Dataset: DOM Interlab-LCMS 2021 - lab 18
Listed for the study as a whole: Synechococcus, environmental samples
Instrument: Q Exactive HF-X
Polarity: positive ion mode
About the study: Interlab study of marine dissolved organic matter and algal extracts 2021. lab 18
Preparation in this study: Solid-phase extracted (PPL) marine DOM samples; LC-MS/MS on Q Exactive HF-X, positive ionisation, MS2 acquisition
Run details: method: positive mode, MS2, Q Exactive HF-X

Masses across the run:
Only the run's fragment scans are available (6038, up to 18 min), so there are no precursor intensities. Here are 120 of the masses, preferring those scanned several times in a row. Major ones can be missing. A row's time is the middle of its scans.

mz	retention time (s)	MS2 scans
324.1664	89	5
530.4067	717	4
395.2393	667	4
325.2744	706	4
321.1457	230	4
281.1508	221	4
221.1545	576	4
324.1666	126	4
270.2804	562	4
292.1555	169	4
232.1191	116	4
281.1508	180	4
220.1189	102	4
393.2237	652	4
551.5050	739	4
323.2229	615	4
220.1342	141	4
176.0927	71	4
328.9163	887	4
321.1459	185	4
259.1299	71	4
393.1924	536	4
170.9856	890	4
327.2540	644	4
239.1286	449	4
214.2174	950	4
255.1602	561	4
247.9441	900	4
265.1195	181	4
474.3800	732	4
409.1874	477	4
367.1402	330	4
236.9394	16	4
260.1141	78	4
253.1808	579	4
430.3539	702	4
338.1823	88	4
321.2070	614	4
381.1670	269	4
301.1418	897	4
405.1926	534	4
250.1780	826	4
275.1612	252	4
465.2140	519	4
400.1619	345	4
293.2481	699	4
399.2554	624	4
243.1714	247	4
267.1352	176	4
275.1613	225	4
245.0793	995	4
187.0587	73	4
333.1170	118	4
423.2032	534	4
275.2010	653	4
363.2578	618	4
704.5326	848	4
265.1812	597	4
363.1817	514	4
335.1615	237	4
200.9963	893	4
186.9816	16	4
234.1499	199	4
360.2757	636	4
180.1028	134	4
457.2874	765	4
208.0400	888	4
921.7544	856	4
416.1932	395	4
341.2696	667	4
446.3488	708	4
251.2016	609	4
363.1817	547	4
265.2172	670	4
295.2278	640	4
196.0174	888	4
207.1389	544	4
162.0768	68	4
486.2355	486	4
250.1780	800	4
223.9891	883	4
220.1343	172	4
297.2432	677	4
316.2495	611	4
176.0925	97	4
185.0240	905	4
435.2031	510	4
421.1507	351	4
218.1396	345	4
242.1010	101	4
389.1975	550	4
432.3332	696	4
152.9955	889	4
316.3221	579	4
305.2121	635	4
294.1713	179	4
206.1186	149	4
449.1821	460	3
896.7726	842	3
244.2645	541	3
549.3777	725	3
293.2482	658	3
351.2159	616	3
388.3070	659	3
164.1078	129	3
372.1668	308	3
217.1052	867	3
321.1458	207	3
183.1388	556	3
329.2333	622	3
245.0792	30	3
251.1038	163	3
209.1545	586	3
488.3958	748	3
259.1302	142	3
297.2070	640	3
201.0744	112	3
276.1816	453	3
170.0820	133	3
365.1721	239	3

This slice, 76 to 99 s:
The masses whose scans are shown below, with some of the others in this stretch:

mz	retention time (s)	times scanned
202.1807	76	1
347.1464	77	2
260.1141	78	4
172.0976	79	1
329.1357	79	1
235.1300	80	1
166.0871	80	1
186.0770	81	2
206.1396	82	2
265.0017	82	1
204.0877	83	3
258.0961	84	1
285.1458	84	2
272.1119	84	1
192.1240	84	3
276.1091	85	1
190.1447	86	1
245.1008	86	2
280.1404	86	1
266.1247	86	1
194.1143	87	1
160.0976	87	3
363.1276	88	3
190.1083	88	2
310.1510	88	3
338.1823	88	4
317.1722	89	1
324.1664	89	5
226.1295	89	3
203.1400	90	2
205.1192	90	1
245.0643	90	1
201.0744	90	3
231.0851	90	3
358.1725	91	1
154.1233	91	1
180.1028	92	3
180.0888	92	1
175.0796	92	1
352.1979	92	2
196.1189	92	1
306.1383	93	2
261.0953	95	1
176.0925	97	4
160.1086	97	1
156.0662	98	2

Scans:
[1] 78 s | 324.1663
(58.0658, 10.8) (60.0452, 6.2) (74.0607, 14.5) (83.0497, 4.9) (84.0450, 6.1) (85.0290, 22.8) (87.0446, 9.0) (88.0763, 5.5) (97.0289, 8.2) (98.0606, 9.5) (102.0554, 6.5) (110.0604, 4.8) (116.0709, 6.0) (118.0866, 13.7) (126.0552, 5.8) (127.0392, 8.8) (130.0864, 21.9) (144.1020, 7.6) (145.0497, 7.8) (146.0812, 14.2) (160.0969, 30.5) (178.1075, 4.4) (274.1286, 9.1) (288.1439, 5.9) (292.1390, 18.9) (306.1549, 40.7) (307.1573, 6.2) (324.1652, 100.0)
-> Ion C13H26NO8+, likely [M+H]+ of C13H25NO8; structure open.
Peaks:
58.0658 C3H8N+
60.0452 C2H6NO+
74.0607 C3H8NO+
83.0497 C5H7O+
84.0450 C4H6NO+
85.0290 C4H5O2+
87.0446 C4H7O2+
88.0763 C4H10NO+
97.0289 C5H5O2+
98.0606 C5H8NO+
102.0554 C4H8NO2+
110.0604 C6H8NO+
116.0709 C5H10NO2+
118.0866 C5H12NO2+
126.0552 C6H8NO2+
127.0392 C6H7O3+
130.0864 C6H12NO2+ loss of C7H14O6
144.1020 C7H14NO2+ loss of C6H12O6
145.0497 C6H9O4+ loss of C7H17NO4
146.0812 C6H12NO3+ loss of C7H14O5
160.0969 C7H14NO3+ loss of C6H12O5
178.1075 C7H16NO4+ loss of C6H10O4
274.1286 C12H20NO6+
288.1439 C13H22NO6+ loss of 2 H2O
292.1390 C12H22NO7+ loss of CH4O
306.1549 C13H24NO7+ loss of H2O
324.1652 C13H26NO8+ (precursor)

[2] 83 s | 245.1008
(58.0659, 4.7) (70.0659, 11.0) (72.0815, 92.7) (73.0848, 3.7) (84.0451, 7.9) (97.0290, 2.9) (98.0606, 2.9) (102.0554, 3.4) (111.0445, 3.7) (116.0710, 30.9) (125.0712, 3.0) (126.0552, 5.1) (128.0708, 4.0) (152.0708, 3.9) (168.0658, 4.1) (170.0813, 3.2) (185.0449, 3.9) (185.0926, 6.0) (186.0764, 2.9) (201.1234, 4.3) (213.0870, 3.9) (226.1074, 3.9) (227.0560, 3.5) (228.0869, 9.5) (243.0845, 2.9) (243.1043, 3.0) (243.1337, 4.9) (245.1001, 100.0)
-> Small ions: 116.0710 C5H10NO2+, 84.0451 C4H6NO+, 72.0815 C4H10N+, 70.0659 C4H8N+, 58.0659 C3H8N+.

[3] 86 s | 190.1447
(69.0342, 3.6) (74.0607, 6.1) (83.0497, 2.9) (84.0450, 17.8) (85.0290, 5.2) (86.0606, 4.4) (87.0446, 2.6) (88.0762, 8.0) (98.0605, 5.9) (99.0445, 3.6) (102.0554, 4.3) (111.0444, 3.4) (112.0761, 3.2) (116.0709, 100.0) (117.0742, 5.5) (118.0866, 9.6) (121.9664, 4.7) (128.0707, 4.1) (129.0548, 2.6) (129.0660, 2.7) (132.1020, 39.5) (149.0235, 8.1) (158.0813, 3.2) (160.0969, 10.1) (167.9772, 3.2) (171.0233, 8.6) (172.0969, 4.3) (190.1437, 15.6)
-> Ion C9H20NO3+, likely [M+H]+ of C9H19NO3; structure open.
Peaks:
74.0607 C3H8NO+ loss of C6H12O2
84.0450 C4H6NO+
85.0290 C4H5O2+
86.0606 C4H8NO+ loss of C5H12O2
88.0762 C4H10NO+ loss of C5H10O2
98.0605 C5H8NO+
102.0554 C4H8NO2+ loss of C5H12O
116.0709 C5H10NO2+ loss of C4H10O
118.0866 C5H12NO2+ loss of C4H8O
128.0707 C6H10NO2+
132.1020 C6H14NO2+ loss of C3H6O
160.0969 C7H14NO3+ loss of C2H6
190.1437 C9H20NO3+ (precursor)

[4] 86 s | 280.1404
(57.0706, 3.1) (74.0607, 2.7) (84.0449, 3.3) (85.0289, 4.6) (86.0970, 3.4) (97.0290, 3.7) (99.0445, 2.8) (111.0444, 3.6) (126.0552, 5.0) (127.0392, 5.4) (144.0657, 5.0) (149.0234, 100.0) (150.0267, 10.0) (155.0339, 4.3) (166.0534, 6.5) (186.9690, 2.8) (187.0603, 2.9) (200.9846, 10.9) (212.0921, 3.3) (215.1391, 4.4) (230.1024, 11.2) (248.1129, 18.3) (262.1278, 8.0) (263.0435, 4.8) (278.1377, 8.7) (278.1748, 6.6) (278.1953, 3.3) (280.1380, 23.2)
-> Best ion formula, uncertain: C11H22NO7+. This scan alone may not settle the call.
Peaks:
85.0289 C4H5O2+ loss of C7H17NO5
126.0552 C6H8NO2+
127.0392 C6H7O3+
144.0657 C6H10NO3+ loss of C5H12O4
149.0234 C8H5O3+
230.1024 C10H16NO5+
248.1129 C10H18NO6+ loss of CH4O
262.1278 C11H20NO6+ loss of H2O
280.1380 C11H22NO7+ (precursor)

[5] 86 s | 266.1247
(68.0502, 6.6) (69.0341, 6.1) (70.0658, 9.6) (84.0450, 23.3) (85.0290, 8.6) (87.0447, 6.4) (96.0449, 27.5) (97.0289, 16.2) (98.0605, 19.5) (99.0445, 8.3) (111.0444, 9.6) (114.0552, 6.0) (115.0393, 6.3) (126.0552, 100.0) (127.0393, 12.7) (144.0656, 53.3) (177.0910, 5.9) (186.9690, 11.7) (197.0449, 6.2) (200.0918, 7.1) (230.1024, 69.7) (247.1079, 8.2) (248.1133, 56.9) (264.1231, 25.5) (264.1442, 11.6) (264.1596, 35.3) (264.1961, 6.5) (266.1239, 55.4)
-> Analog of Muramic acid (CC(OC1C(N)C(O)OC(CO)C1O)C(=O)O); mass difference +14.0157, +CH2. (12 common, 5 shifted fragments) So [M+H]+ of C10H19NO7. Treat the relationship as a lead only.
Peaks:
68.0502 C4H6N+ loss of C6H14O7
69.0341 C4H5O+ loss of C6H15NO6
70.0658 C4H8N+ loss of C6H12O7
84.0450 C4H6NO+ loss of C6H14O6
85.0290 C4H5O2+ loss of C6H15NO5
87.0447 C4H7O2+ loss of C6H13NO5
96.0449 C5H6NO+
97.0289 C5H5O2+
98.0605 C5H8NO+ loss of C5H12O6
99.0445 C5H7O2+ loss of C5H13NO5
111.0444 C6H7O2+
114.0552 C5H8NO2+ loss of C5H12O5
126.0552 C6H8NO2+
127.0393 C6H7O3+
144.0656 C6H10NO3+ loss of C4H10O4
200.0918 C9H14NO4+
230.1024 C10H16NO5+ loss of 2 H2O
248.1133 C10H18NO6+ loss of H2O
266.1239 C10H20NO7+ (precursor)

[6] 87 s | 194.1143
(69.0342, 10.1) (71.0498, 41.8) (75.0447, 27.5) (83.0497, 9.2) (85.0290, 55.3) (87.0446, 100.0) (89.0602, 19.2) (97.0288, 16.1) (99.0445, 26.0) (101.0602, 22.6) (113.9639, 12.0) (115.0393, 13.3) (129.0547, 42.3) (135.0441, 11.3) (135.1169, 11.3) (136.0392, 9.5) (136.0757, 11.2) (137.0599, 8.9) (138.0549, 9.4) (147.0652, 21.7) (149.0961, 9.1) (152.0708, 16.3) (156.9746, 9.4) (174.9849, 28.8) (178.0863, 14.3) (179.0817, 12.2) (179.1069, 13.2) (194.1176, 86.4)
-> Tentative formulas, best first: C6H16N3O4+, score 0.87. The first would be C6H15N3O4 as [M+H]+. If C6H16N3O4+: peaks explained: 115.0393 C5H7O3+, 101.0602 C5H9O2+, 99.0445 C5H7O2+, 97.0288 C5H5O2+, 89.0602 C4H9O2+, 87.0446 C4H7O2+, 85.0290 C4H5O2+, 83.0497 C5H7O+, 75.0447 C3H7O2+, 71.0498 C4H7O+, 69.0342 C4H5O+.

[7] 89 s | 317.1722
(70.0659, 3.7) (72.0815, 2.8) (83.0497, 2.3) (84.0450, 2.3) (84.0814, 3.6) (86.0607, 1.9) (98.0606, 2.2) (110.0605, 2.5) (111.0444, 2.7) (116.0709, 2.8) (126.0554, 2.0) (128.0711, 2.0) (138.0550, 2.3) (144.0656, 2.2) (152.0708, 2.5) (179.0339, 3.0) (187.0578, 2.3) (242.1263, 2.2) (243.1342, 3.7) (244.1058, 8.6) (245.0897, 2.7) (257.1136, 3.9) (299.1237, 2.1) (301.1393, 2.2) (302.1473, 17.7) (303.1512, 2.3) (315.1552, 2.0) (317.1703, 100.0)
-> Ion C14H25N2O6+, likely [M+H]+ of C14H24N2O6; structure open. Class: Carboxylic acids and derivatives.
Peaks:
70.0659 C4H8N+
72.0815 C4H10N+
83.0497 C5H7O+
84.0450 C4H6NO+
84.0814 C5H10N+
86.0607 C4H8NO+
98.0606 C5H8NO+
110.0605 C6H8NO+
111.0444 C6H7O2+
116.0709 C5H10NO2+
126.0554 C6H8NO2+ loss of C8H17NO4
128.0711 C6H10NO2+ loss of C8H15NO4
138.0550 C7H8NO2+ loss of C7H17NO4
144.0656 C6H10NO3+ loss of C8H15NO3
152.0708 C8H10NO2+ loss of C6H15NO4
242.1263 C11H18N2O4+•
243.1342 C11H19N2O4+ loss of C3H6O2
244.1058 C10H16N2O5+•
245.0897 C10H15NO6+•
257.1136 C11H17N2O5+ loss of C3H8O
301.1393 C13H21N2O6+ loss of CH4
302.1473 C13H22N2O6+•
317.1703 C14H25N2O6+ (precursor)

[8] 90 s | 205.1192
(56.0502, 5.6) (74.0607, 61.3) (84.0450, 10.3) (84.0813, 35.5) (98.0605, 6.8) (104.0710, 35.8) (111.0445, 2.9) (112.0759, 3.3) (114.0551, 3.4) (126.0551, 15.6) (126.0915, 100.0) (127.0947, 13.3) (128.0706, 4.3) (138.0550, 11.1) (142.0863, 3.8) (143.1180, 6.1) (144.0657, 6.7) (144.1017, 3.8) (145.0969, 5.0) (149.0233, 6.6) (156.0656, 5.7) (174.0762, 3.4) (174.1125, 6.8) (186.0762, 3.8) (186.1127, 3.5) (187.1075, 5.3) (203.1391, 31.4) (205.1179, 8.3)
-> Ion C8H17N2O4+, likely [M+H]+ of C8H16N2O4; structure open. Class: Carboxylic acids and derivatives.
Peaks:
56.0502 C3H6N+ loss of C5H11NO4
74.0607 C3H8NO+ loss of C5H9NO3
84.0450 C4H6NO+ loss of C4H11NO3
84.0813 C5H10N+ loss of C3H7NO4
98.0605 C5H8NO+ loss of C3H9NO3
104.0710 C4H10NO2+ loss of C4H7NO2
126.0551 C6H8NO2+
126.0915 C7H12NO+ loss of CH5NO3
128.0706 C6H10NO2+ loss of C2H7NO2
138.0550 C7H8NO2+
143.1180 C7H15N2O+ loss of CH2O3
144.0657 C6H10NO3+ loss of C2H7NO
145.0969 C6H13N2O2+ loss of C2H4O2
156.0656 C7H10NO3+
187.1075 C8H15N2O3+ loss of H2O
205.1179 C8H17N2O4+ (precursor)

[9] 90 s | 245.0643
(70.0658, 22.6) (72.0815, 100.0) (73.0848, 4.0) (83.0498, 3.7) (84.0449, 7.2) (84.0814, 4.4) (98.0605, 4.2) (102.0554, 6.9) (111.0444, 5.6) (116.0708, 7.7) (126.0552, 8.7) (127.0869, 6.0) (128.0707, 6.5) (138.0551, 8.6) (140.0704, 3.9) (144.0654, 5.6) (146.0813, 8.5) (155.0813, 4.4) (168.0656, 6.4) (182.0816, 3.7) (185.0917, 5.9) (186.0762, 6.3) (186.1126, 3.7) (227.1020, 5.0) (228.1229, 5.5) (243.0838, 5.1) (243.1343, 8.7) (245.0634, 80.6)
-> Small ions: 102.0554 C4H8NO2+, 84.0449 C4H6NO+, 70.0658 C4H8N+. Often a marker: 70.0658 (proline immonium); isomers are possible.

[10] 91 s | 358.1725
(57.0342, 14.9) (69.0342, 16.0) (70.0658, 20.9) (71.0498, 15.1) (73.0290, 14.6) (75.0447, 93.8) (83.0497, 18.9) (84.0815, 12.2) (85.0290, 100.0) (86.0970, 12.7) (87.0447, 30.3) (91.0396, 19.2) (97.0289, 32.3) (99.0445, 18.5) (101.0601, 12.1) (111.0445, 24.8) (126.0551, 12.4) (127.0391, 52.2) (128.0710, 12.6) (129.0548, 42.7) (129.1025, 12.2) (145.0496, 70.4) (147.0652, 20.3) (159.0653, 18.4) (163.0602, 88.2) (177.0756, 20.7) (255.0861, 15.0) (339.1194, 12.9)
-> Composition C13H28NO10+; not identified further. Class: Organooxygen compounds.
Peaks:
57.0342 C3H5O+
69.0342 C4H5O+
71.0498 C4H7O+
73.0290 C3H5O2+
75.0447 C3H7O2+
83.0497 C5H7O+
85.0290 C4H5O2+
87.0447 C4H7O2+
91.0396 C3H7O3+
97.0289 C5H5O2+
99.0445 C5H7O2+
101.0601 C5H9O2+
111.0445 C6H7O2+
127.0391 C6H7O3+
129.0548 C6H9O3+
145.0496 C6H9O4+
147.0652 C6H11O4+
159.0653 C7H11O4+
163.0602 C6H11O5+ loss of C7H17NO5
177.0756 C7H13O5+ loss of C6H15NO5
255.0861 C12H15O6+

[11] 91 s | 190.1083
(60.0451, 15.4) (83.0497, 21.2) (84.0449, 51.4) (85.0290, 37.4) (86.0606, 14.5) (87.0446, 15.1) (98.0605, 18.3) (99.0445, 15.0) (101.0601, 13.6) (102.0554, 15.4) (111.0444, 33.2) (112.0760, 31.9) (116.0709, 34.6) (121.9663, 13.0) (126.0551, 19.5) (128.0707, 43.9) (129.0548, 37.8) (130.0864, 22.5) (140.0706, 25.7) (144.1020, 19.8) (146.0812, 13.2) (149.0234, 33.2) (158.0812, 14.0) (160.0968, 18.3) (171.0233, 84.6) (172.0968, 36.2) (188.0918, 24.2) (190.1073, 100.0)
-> Composition C8H16NO4+; not identified further.
Peaks:
60.0451 C2H6NO+ loss of C6H10O3
83.0497 C5H7O+ loss of C3H9NO3
84.0449 C4H6NO+ loss of C4H10O3
85.0290 C4H5O2+ loss of C4H11NO2
86.0606 C4H8NO+ loss of C4H8O3
87.0446 C4H7O2+ loss of C4H9NO2
98.0605 C5H8NO+ loss of C3H8O3
99.0445 C5H7O2+ loss of C3H9NO2
101.0601 C5H9O2+ loss of C3H7NO2
102.0554 C4H8NO2+ loss of C4H8O2
111.0444 C6H7O2+
112.0760 C6H10NO+ loss of C2H6O3
116.0709 C5H10NO2+ loss of C3H6O2
126.0551 C6H8NO2+
128.0707 C6H10NO2+ loss of C2H6O2
129.0548 C6H9O3+ loss of C2H7NO
130.0864 C6H12NO2+ loss of C2H4O2
140.0706 C7H10NO2+
144.1020 C7H14NO2+ loss of CH2O2
146.0812 C6H12NO3+ loss of C2H4O
158.0812 C7H12NO3+ loss of CH4O
160.0968 C7H14NO3+ loss of CH2O
172.0968 C8H14NO3+ loss of H2O
190.1073 C8H16NO4+ (precursor)

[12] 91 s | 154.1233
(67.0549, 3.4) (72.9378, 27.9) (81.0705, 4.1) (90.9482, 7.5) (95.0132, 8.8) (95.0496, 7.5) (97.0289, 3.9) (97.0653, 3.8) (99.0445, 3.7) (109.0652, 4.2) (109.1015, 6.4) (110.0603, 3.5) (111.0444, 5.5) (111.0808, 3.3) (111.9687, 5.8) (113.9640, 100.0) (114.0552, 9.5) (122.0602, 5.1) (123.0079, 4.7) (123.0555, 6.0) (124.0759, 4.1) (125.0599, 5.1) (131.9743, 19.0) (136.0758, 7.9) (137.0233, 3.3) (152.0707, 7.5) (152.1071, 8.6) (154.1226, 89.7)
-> Best ion formula, uncertain: C9H16NO+.

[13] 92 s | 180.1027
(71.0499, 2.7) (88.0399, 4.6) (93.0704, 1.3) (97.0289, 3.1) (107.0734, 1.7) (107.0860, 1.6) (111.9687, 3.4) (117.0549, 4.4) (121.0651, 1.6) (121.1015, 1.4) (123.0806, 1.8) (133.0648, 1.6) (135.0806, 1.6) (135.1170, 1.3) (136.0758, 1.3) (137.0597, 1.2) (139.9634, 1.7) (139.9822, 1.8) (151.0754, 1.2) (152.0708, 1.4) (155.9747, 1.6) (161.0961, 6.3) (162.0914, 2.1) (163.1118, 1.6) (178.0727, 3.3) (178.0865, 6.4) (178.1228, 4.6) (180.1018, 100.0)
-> Ion C10H14NO2+, likely [M+H]+ of C10H13NO2; structure open.

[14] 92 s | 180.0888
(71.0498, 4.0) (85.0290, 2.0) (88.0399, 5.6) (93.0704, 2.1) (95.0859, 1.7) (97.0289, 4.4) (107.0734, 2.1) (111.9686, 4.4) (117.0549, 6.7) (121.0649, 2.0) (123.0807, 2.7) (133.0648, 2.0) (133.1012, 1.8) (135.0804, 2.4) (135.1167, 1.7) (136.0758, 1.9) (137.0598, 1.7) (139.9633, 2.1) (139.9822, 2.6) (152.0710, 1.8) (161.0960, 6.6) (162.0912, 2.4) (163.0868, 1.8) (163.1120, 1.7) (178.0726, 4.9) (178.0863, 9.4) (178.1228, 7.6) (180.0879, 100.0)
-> Best ion formula, uncertain: C7H10N5O+. The call may need more than this one scan.

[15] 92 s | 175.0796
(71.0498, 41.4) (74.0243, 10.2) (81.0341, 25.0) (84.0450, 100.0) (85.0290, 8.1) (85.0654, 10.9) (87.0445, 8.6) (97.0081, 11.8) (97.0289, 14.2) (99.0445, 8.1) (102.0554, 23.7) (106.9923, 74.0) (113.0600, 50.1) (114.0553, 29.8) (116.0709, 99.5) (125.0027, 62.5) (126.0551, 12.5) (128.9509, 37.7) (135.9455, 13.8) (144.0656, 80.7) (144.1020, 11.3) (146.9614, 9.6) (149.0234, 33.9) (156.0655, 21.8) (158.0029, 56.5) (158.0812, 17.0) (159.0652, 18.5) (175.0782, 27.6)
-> Small ions: 99.0445 C5H7O2+, 87.0445 C4H7O2+, 85.0654 C5H9O+, 85.0290 C4H5O2+, 71.0498 C4H7O+.

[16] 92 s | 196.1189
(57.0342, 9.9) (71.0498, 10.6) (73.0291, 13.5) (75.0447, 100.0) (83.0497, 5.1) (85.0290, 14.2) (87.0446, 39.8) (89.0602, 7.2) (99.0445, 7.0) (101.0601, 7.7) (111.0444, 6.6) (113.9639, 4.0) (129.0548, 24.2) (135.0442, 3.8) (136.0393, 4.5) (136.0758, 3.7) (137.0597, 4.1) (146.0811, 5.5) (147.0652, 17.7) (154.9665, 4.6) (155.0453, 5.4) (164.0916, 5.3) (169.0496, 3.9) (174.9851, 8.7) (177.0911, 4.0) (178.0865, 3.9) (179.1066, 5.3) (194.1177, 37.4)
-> Ion C7H18NO5+, likely [M+NH4]+ of C7H14O5; structure open.
Peaks:
57.0342 C3H5O+
71.0498 C4H7O+
73.0291 C3H5O2+
75.0447 C3H7O2+ loss of C4H11NO3
83.0497 C5H7O+
85.0290 C4H5O2+
87.0446 C4H7O2+
89.0602 C4H9O2+ loss of C3H9NO3
99.0445 C5H7O2+
101.0601 C5H9O2+
111.0444 C6H7O2+
129.0548 C6H9O3+
147.0652 C6H11O4+
164.0916 C6H14NO4+ loss of CH4O

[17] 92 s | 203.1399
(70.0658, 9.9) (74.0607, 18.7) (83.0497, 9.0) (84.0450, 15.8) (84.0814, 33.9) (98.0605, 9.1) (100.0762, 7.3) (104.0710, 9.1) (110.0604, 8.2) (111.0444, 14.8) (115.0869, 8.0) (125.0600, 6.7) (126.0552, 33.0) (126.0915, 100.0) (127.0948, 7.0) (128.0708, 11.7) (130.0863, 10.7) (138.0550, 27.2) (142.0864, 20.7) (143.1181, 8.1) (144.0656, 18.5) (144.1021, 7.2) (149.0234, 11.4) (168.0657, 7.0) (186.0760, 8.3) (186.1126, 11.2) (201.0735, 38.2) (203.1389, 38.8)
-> Composition C9H19N2O3+; not identified further.
Peaks:
70.0658 C4H8N+ loss of C5H11NO3
74.0607 C3H8NO+ loss of C6H11NO2
83.0497 C5H7O+ loss of C4H12N2O2
84.0450 C4H6NO+ loss of C5H13NO2
84.0814 C5H10N+ loss of C4H9NO3
98.0605 C5H8NO+ loss of C4H11NO2
100.0762 C5H10NO+ loss of C4H9NO2
104.0710 C4H10NO2+ loss of C5H9NO
110.0604 C6H8NO+
111.0444 C6H7O2+
115.0869 C5H11N2O+ loss of C4H8O2
125.0600 C7H9O2+
126.0552 C6H8NO2+
126.0915 C7H12NO+ loss of C2H7NO2
128.0708 C6H10NO2+ loss of C3H9NO
130.0863 C6H12NO2+ loss of C3H7NO
142.0864 C7H12NO2+ loss of C2H7NO
143.1181 C7H15N2O+ loss of C2H4O2
144.0656 C6H10NO3+ loss of C3H9N
144.1021 C7H14NO2+ loss of C2H5NO
186.1126 C9H16NO3+ loss of NH3
203.1389 C9H19N2O3+ (precursor)

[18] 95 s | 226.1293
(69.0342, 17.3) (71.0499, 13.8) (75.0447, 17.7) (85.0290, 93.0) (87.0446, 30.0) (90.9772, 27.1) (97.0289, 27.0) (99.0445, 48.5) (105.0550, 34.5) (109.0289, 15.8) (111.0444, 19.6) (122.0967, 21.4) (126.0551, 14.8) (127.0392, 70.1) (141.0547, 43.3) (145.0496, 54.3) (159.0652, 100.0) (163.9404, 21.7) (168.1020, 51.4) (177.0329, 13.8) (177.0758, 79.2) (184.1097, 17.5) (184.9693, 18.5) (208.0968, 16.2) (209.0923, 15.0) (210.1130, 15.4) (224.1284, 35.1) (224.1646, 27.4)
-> Ion C8H20NO6+, likely [M+NH4]+ of C8H16O6; structure open. Class: Organooxygen compounds.
Peaks:
69.0342 C4H5O+
71.0499 C4H7O+
75.0447 C3H7O2+ loss of C5H13NO4
85.0290 C4H5O2+
87.0446 C4H7O2+
97.0289 C5H5O2+
99.0445 C5H7O2+
105.0550 C4H9O3+ loss of C4H11NO3
109.0289 C6H5O2+
111.0444 C6H7O2+
127.0392 C6H7O3+
141.0547 C7H9O3+
145.0496 C6H9O4+
159.0652 C7H11O4+
177.0758 C7H13O5+

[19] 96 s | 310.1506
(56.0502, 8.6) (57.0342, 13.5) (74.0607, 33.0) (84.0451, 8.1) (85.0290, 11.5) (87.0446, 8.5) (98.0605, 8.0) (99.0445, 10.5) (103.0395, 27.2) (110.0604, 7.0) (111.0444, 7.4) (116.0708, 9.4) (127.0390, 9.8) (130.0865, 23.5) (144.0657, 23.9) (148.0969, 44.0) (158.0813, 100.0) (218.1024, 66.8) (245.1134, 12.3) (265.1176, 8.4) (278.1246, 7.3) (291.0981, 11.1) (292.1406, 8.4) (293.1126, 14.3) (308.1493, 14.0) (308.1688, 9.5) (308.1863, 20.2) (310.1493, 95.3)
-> Composition C12H24NO8+; not identified further.
Peaks:
56.0502 C3H6N+
57.0342 C3H5O+
74.0607 C3H8NO+
84.0451 C4H6NO+
85.0290 C4H5O2+
87.0446 C4H7O2+
98.0605 C5H8NO+
99.0445 C5H7O2+
103.0395 C4H7O3+
110.0604 C6H8NO+
111.0444 C6H7O2+
116.0708 C5H10NO2+ loss of C7H14O6
127.0390 C6H7O3+
130.0865 C6H12NO2+ loss of C6H12O6
144.0657 C6H10NO3+ loss of C6H14O5
148.0969 C6H14NO3+ loss of C6H10O5
158.0813 C7H12NO3+ loss of C5H12O5
218.1024 C9H16NO5+ loss of C3H8O3
278.1246 C11H20NO7+ loss of CH4O
292.1406 C12H22NO7+ loss of H2O
310.1493 C12H24NO8+ (precursor)

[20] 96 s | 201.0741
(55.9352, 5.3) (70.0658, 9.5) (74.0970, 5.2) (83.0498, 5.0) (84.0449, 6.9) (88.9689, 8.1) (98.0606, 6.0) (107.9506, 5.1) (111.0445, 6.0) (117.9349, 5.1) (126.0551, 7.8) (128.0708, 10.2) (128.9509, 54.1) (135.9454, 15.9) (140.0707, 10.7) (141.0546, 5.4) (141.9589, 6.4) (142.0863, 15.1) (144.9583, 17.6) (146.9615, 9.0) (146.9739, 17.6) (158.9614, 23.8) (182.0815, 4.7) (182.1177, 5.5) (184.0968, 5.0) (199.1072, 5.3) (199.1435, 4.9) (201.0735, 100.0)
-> Appears at about the same time as scan 16, and the two masses fit one molecule, C7H14O5, as [M+NH4]+ there and [M+Na]+ here. Going by this scan only: Small ions: 98.0606 C5H8NO+, 84.0449 C4H6NO+, 70.0658 C4H8N+. Often a marker: 70.0658 (proline immonium); isomers are possible.

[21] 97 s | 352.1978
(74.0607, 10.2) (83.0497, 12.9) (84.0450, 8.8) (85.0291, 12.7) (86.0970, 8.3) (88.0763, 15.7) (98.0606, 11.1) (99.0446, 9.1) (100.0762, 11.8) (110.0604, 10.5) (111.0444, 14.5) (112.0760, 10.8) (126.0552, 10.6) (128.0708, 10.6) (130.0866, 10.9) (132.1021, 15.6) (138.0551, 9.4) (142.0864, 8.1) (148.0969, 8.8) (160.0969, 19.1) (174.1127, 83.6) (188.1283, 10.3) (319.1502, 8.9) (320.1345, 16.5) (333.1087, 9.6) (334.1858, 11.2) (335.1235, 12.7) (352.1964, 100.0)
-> Composition C15H30NO8+; not identified further. Class: Organooxygen compounds.
Peaks:
74.0607 C3H8NO+
83.0497 C5H7O+
84.0450 C4H6NO+
85.0291 C4H5O2+
86.0970 C5H12N+
88.0763 C4H10NO+
98.0606 C5H8NO+
99.0446 C5H7O2+
100.0762 C5H10NO+
110.0604 C6H8NO+
111.0444 C6H7O2+
112.0760 C6H10NO+
126.0552 C6H8NO2+
128.0708 C6H10NO2+
130.0866 C6H12NO2+
132.1021 C6H14NO2+
138.0551 C7H8NO2+
142.0864 C7H12NO2+
148.0969 C6H14NO3+
160.0969 C7H14NO3+ loss of C8H16O5
174.1127 C8H16NO3+ loss of C7H14O5
188.1283 C9H18NO3+ loss of C6H12O5
334.1858 C15H28NO7+ loss of H2O
352.1964 C15H30NO8+ (precursor)

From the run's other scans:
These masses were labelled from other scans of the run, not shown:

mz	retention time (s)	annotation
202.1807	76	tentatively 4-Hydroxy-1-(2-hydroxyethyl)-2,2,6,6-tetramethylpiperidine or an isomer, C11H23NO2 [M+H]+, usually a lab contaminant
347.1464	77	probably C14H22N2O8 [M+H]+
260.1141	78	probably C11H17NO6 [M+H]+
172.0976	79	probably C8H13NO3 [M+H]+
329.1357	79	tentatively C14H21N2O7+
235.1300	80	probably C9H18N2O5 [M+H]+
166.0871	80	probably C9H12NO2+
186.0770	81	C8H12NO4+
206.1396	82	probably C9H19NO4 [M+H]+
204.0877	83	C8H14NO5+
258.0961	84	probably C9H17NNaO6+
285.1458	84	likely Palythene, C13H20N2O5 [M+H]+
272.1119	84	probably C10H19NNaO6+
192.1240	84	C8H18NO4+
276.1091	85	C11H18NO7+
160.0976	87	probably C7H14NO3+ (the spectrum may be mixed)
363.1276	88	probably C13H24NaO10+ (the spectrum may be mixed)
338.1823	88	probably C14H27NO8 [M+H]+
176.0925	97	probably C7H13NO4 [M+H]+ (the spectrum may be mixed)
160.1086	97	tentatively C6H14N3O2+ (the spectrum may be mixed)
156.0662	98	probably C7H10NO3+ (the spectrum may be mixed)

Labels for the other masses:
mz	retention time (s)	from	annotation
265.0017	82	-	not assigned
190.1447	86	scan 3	probably C9H19NO3 [M+H]+
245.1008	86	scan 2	not assigned
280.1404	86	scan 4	tentatively C11H22NO7+
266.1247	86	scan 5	probably C10H19NO7 [M+H]+
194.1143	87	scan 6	not assigned
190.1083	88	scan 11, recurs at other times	C8H16NO4+ (perhaps background, or a peak's tail)
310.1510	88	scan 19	C12H24NO8+
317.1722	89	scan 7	probably C14H24N2O6 [M+H]+
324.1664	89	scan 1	probably C13H25NO8 [M+H]+
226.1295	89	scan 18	probably C8H16O6 [M+NH4]+
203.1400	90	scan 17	C9H19N2O3+
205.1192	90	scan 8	probably C8H16N2O4 [M+H]+
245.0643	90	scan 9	not assigned
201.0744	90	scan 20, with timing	probably [M+Na]+ of the molecule that gives 196.1189 (C7H14O5)
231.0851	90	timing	probably [M+Na]+ of the molecule that gives 226.1295 (C8H16O6)
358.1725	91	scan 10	C13H28NO10+
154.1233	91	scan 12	tentatively C9H16NO+
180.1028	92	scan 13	probably C10H13NO2 [M+H]+
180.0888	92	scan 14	tentatively C7H10N5O+
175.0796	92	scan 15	not assigned
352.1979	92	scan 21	C15H30NO8+
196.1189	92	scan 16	probably C7H14O5 [M+NH4]+
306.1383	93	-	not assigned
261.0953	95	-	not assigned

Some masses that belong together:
- At 89 s, 2 masses probably come from one molecule, C8H16O6: 226.1295 [M+NH4]+ and 231.0851 [M+Na]+.
- At 92 s, 2 masses probably come from one molecule, C7H14O5: 196.1189 [M+NH4]+ and 201.0744 [M+Na]+.